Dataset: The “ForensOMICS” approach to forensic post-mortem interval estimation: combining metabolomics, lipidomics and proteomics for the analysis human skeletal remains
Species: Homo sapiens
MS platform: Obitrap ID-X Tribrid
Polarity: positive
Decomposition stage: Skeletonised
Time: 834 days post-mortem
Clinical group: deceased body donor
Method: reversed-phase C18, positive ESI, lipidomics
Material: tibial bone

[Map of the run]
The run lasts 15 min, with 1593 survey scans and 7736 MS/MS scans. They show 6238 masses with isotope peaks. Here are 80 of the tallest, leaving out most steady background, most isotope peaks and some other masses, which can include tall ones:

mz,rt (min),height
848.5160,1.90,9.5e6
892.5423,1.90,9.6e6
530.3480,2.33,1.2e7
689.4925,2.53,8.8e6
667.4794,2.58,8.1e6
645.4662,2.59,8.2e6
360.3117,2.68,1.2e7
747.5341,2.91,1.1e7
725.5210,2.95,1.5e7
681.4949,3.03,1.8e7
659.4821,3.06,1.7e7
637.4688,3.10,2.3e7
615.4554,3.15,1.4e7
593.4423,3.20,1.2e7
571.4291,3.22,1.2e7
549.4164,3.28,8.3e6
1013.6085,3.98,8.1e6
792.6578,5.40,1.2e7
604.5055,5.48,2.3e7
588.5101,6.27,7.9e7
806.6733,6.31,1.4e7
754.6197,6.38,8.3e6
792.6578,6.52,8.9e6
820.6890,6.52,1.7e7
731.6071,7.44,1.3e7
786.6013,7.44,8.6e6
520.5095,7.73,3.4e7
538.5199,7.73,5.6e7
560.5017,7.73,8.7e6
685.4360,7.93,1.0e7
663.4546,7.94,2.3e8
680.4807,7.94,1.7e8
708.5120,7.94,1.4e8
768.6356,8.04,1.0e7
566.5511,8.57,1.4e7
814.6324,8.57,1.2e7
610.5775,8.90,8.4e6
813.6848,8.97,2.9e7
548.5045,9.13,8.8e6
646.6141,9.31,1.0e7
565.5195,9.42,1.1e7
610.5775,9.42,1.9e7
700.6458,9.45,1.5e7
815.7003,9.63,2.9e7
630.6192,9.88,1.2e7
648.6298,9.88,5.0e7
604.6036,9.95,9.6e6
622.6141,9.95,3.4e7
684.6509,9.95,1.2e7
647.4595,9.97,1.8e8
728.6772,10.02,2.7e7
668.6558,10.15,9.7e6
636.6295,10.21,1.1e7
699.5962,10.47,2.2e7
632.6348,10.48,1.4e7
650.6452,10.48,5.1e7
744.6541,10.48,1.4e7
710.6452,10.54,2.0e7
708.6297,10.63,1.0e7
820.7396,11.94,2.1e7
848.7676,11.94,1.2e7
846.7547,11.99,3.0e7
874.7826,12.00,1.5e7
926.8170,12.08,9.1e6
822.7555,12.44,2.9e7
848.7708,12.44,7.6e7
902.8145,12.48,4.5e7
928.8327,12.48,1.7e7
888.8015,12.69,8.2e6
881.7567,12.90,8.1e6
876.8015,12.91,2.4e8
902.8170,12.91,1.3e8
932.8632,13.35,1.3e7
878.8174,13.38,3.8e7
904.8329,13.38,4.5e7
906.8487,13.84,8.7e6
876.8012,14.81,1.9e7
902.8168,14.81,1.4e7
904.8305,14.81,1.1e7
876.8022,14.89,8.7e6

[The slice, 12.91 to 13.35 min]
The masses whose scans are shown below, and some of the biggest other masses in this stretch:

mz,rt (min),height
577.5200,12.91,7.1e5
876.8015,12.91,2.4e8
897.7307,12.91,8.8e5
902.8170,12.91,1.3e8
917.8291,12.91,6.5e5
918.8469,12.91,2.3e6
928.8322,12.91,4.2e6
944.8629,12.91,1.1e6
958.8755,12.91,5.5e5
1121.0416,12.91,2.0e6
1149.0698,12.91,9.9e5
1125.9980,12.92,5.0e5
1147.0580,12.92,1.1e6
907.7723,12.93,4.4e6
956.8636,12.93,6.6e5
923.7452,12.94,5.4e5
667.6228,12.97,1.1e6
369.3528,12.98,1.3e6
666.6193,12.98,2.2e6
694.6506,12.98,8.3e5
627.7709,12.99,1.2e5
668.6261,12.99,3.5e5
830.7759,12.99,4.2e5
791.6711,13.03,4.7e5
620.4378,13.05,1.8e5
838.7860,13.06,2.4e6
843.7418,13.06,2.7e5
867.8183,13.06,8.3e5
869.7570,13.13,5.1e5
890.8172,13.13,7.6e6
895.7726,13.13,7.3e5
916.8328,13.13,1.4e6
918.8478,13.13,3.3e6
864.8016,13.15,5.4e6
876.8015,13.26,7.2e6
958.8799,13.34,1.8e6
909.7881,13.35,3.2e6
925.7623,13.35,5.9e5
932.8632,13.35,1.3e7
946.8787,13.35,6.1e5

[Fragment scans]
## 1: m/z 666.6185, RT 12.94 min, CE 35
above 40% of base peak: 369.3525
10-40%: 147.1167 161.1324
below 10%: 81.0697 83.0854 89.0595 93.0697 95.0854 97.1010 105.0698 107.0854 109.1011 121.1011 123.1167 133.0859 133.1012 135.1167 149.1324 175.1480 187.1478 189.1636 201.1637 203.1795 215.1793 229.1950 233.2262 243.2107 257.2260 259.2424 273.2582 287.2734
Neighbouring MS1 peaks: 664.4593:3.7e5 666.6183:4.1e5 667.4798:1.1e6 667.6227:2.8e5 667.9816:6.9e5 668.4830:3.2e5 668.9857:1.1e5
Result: Fragments are those of a cholesteryl ester. Mass fits CE 18:2, C45H76O2, as [M+NH4]+. The chain is known only by its carbons and double bonds.
Fragment ions: 81.0697 C6H9+ | 95.0854 C7H11+ | 109.1011 C8H13+ | 123.1167 C9H15+ | 135.1167 C10H15+ | 147.1167 C11H15+ | 149.1324 C11H17+ | 161.1324 C12H17+ | 175.1480 C13H19+ | 215.1793 C16H23+ | 243.2107 C18H27+ | 369.3525 C27H45+

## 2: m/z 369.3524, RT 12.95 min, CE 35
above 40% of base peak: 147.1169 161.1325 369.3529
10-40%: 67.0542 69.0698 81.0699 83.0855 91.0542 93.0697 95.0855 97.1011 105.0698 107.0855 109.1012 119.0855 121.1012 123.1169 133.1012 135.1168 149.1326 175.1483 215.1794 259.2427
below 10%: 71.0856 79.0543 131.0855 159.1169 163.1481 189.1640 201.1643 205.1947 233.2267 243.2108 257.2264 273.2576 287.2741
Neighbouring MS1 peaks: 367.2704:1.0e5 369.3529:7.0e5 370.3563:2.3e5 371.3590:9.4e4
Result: Composition C27H45+; not identified further. Confidence 1.00. Class: Steroids and steroid derivatives. May be an in-source fragment.
Fragment ions: 67.0542 C5H7+ | 69.0698 C5H9+ | 71.0856 C5H11+ | 79.0543 C6H7+ | 81.0699 C6H9+ | 83.0855 C6H11+ | 91.0542 C7H7+ | 93.0697 C7H9+ | 95.0855 C7H11+ | 97.1011 C7H13+ | 105.0698 C8H9+ | 107.0855 C8H11+ | 109.1012 C8H13+ | 119.0855 C9H11+ | 121.1012 C9H13+ | 123.1169 C9H15+ | 131.0855 C10H11+ | 135.1168 C10H15+ | 147.1169 C11H15+ | 149.1326 C11H17+ | 159.1169 C12H15+ | 161.1325 C12H17+ | 163.1481 C12H19+ | 175.1483 C13H19+ | 189.1640 C14H21+ | 201.1643 C15H21+ | 205.1947 C15H25+ | 215.1794 C16H23+ | 233.2267 C17H29+ | 243.2108 C18H27+ | 257.2264 C19H29+ | 259.2427 C19H31+ | 273.2576 C20H33+ (loss of C7H12) | 287.2741 C21H35+ (loss of C6H10) | 369.3529 precursor

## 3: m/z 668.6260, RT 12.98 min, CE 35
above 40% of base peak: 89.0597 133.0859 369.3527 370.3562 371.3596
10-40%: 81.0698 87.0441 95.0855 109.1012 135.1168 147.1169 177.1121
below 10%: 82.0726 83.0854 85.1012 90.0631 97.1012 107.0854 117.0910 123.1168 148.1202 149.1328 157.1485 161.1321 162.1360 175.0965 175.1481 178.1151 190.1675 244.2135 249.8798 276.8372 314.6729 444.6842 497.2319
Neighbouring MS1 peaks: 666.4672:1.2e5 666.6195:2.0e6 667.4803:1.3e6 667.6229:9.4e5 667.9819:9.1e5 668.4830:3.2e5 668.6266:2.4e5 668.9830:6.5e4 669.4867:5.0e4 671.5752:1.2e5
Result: Composition C45H80NO2+; not identified further. The selected precursor is its M+2 isotope peak. The spectrum may be mixed.

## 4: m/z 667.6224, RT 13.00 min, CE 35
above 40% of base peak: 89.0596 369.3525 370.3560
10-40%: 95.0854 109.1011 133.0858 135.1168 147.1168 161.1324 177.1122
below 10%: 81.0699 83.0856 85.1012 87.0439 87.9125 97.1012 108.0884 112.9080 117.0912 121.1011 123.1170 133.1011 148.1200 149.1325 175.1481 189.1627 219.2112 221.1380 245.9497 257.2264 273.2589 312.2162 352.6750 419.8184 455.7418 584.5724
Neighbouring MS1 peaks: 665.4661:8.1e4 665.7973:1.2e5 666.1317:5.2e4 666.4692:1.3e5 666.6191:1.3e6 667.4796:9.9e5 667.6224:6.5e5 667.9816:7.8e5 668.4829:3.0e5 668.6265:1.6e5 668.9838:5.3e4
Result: Composition C45H80NO2+; not identified further. Confidence 0.98. Class: Steroids and steroid derivatives. The selected precursor is its M+1 isotope peak. The spectrum may be mixed.

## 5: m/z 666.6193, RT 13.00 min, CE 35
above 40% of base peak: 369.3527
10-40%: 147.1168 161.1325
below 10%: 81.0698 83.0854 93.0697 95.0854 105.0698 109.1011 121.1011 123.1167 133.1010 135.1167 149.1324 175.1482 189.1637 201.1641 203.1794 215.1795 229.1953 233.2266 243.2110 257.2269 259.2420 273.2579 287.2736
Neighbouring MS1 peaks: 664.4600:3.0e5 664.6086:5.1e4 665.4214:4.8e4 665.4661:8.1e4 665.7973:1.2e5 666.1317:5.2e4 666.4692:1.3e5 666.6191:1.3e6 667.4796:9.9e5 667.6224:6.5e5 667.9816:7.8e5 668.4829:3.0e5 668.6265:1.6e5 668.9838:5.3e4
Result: Fragments are those of a cholesteryl ester. Mass fits CE 18:2, C45H76O2, as [M+NH4]+.
Fragment ions: 81.0698 C6H9+ | 95.0854 C7H11+ | 109.1011 C8H13+ | 135.1167 C10H15+ | 147.1168 C11H15+ | 149.1324 C11H17+ | 161.1325 C12H17+ | 175.1482 C13H19+ | 215.1795 C16H23+ | 243.2110 C18H27+ | 369.3527 C27H45+

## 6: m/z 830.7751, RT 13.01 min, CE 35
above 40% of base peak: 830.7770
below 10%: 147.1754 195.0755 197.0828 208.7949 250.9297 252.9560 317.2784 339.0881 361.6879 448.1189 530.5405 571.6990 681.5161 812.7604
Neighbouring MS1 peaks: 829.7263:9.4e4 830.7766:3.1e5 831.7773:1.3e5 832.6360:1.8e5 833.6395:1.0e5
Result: Best ion formula, uncertain: C52H105KNO3+. This ion alone may not settle the call.

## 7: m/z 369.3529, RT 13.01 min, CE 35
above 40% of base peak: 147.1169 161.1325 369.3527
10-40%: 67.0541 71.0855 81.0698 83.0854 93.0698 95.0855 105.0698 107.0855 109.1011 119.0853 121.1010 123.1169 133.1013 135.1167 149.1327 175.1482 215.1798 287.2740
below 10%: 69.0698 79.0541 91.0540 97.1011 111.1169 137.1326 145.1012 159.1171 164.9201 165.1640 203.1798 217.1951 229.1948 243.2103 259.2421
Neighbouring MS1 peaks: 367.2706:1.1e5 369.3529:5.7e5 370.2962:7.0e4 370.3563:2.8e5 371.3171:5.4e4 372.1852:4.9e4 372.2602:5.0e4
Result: Composition C27H45+; not identified further. Confidence 1.00. Class: Steroids and steroid derivatives. May be an in-source fragment.
Fragment ions: 67.0541 C5H7+ | 69.0698 C5H9+ | 71.0855 C5H11+ | 79.0541 C6H7+ | 81.0698 C6H9+ | 83.0854 C6H11+ | 91.0540 C7H7+ | 93.0698 C7H9+ | 95.0855 C7H11+ | 97.1011 C7H13+ | 105.0698 C8H9+ | 107.0855 C8H11+ | 109.1011 C8H13+ | 111.1169 C8H15+ | 119.0853 C9H11+ | 121.1010 C9H13+ | 123.1169 C9H15+ | 135.1167 C10H15+ | 137.1326 C10H17+ | 145.1012 C11H13+ | 147.1169 C11H15+ | 149.1327 C11H17+ | 159.1171 C12H15+ | 161.1325 C12H17+ | 165.1640 C12H21+ | 175.1482 C13H19+ | 203.1798 C15H23+ | 215.1798 C16H23+ | 217.1951 C16H25+ | 229.1948 C17H25+ | 243.2103 C18H27+ | 259.2421 C19H31+ | 287.2740 C21H35+ (loss of C6H10) | 369.3527 precursor

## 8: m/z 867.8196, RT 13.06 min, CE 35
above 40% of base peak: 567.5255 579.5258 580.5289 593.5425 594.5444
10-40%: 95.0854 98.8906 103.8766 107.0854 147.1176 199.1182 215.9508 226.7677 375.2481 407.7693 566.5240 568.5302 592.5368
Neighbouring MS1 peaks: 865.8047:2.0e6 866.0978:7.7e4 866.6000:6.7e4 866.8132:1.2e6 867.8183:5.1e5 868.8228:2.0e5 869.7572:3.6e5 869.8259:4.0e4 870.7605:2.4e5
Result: Small ions: 107.0854 C8H11+, 95.0854 C7H11+. No confident formula. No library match.

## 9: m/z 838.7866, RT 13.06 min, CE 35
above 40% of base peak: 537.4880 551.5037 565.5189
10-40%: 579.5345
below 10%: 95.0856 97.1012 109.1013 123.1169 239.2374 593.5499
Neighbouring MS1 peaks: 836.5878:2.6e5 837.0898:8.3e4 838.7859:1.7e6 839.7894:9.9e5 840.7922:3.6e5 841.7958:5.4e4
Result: Level 3: TG 49:0 | C52H100O6 | [M+NH4]+.
Fragment ions: 95.0856 C7H11+ | 109.1013 C8H13+ | 537.4880 C34H65O4+ | 551.5037 C35H67O4+ | 565.5189 C36H69O4+ | 579.5345 C37H71O4+ | 593.5499 C38H73O4+

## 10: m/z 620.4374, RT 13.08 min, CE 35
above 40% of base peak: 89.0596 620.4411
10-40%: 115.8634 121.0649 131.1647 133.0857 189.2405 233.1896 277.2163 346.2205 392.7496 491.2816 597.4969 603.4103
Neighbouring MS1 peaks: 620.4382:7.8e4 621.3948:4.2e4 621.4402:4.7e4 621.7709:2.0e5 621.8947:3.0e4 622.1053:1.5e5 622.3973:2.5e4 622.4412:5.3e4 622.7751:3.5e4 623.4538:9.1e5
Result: Neutral losses: NH3 to 603.4103. Small ions: 121.0649 C8H9O+, 89.0596 C4H9O2+. No confident formula. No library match.

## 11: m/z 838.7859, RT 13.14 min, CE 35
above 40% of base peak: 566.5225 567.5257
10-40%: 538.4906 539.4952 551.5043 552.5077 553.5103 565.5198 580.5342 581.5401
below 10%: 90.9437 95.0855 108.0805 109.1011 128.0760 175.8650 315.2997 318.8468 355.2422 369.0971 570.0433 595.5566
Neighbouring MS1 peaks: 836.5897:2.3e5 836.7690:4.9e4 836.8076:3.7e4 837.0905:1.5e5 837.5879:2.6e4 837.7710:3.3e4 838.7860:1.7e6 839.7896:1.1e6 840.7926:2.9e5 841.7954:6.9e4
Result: Composition C52H104NO6+; not identified further.

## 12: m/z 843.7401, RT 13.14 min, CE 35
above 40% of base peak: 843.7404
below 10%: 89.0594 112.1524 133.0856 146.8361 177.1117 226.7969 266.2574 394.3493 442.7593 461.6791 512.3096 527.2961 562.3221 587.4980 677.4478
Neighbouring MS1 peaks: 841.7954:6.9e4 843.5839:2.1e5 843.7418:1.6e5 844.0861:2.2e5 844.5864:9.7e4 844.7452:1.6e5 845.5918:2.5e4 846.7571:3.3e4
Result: Appears at about the same time as scan 9, and the two masses fit one molecule, C52H100O6, as [M+NH4]+ there and [M+Na]+ here. From this scan alone: Small ions: 89.0594 C4H9O2+. No confident formula. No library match. The spectrum may be mixed.

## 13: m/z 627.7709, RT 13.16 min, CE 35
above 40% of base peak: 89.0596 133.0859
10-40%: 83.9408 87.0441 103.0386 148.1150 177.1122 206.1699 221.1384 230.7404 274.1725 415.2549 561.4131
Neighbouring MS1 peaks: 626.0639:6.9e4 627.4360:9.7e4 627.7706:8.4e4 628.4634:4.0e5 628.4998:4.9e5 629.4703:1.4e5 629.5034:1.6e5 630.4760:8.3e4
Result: Small ions: 103.0386 C4H7O3+, 89.0596 C4H9O2+, 87.0441 C4H7O2+. No confident formula. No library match. The spectrum may be mixed.

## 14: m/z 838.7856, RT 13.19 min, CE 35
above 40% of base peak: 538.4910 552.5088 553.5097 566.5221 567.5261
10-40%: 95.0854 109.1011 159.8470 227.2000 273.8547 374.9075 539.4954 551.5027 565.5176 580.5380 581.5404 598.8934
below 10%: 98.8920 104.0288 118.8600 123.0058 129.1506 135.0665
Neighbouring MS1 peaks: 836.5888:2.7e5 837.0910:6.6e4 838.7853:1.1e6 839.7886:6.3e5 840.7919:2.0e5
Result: Level 3: TG 49:0 | C52H100O6 | [M+NH4]+.
Fragment ions: 95.0854 C7H11+ | 109.1011 C8H13+ | 227.2000 C14H27O2+ | 551.5027 C35H67O4+ | 565.5176 C36H69O4+

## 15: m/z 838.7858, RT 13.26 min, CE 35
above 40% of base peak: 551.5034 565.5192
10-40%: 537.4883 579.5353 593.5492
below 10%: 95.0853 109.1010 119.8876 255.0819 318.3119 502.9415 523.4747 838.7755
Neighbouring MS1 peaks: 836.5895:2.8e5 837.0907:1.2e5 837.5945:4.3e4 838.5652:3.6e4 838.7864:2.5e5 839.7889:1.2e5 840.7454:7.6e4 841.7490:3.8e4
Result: triacylglycerol; TG 49:0; C52H100O6; [M+NH4]+.
Fragment ions: 95.0853 C7H11+ | 109.1010 C8H13+ | 537.4883 C34H65O4+ | 551.5034 C35H67O4+ | 565.5192 C36H69O4+ | 579.5353 C37H71O4+ | 593.5492 C38H73O4+ | 838.7755 precursor

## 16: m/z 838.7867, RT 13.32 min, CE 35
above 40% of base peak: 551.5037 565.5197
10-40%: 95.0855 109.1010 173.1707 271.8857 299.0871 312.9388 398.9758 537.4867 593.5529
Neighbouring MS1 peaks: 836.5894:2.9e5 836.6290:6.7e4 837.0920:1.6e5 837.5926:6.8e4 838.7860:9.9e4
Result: Level 3: TG 49:0 | C52H100O6 | [M+NH4]+.
Fragment ions: 95.0855 C7H11+ | 109.1010 C8H13+ | 537.4867 C34H65O4+ | 551.5037 C35H67O4+ | 565.5197 C36H69O4+

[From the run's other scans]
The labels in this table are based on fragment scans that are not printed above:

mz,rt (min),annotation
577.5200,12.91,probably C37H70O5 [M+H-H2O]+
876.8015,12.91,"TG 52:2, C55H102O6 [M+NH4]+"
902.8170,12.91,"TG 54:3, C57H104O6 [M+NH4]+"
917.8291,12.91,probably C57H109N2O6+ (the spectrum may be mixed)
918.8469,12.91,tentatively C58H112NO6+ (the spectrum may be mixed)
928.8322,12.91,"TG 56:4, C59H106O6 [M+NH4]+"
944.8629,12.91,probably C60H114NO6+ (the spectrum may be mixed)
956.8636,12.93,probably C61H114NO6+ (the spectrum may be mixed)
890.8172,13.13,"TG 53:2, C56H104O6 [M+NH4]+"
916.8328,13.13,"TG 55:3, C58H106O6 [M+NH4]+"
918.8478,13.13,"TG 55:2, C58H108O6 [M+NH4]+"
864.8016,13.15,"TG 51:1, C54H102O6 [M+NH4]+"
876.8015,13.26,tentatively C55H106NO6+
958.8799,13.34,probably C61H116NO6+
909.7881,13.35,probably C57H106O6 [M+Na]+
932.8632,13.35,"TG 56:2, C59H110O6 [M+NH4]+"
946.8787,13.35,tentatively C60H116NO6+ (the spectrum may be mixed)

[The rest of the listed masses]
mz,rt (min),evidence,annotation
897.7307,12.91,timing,probably [M+K]+ of the molecule that gives 876.8015 (TG 52:2)
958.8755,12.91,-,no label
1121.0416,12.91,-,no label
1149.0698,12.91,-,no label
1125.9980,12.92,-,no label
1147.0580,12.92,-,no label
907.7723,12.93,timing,probably [M+Na]+ of the molecule that gives 902.8170 (TG 54:3)
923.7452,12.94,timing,probably [M+K]+ of the molecule that gives 902.8170 (TG 54:3)
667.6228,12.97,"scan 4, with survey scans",probably an isotope peak of 666.6193
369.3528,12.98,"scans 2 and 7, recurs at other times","C27H45+ (perhaps background, or a peak's tail)"
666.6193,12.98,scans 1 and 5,"CE 18:2, C45H76O2 [M+NH4]+"
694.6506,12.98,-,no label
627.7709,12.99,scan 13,no label
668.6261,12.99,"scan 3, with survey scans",probably an isotope peak of 666.6193
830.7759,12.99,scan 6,tentatively C52H105KNO3+
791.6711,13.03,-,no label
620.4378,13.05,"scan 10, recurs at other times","no label (perhaps background, or a peak's tail)"
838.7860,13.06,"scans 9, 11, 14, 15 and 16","TG 49:0, C52H100O6 [M+NH4]+"
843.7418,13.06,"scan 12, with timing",probably [M+Na]+ of the molecule that gives 838.7860 (TG 49:0)
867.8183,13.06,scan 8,no label
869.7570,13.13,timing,probably [M+Na]+ of the molecule that gives 864.8016 (TG 51:1)
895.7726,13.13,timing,probably [M+Na]+ of the molecule that gives 890.8172 (TG 53:2)
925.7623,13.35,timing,probably [M+K]+ of the molecule that gives 909.7881 (C57H106O6)

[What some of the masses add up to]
- At 12.91 min, 2 masses probably come from one molecule, TG 52:2 (C55H102O6): 876.8015 [M+NH4]+ and 897.7307 [M+K]+.
- At 12.91 min, 3 masses probably come from one molecule, TG 54:3 (C57H104O6): 902.8170 [M+NH4]+, 907.7723 [M+Na]+ and 923.7452 [M+K]+.
- At 13.06 min, 2 masses probably come from one molecule, TG 49:0 (C52H100O6): 838.7860 [M+NH4]+ and 843.7418 [M+Na]+.
- At 13.13 min, 2 masses probably come from one molecule, TG 53:2 (C56H104O6): 890.8172 [M+NH4]+ and 895.7726 [M+Na]+.
- At 13.15 min, 2 masses probably come from one molecule, TG 51:1 (C54H102O6): 864.8016 [M+NH4]+ and 869.7570 [M+Na]+.
- At 13.35 min, 2 masses probably come from one molecule, C57H106O6: 909.7881 [M+Na]+ and 925.7623 [M+K]+.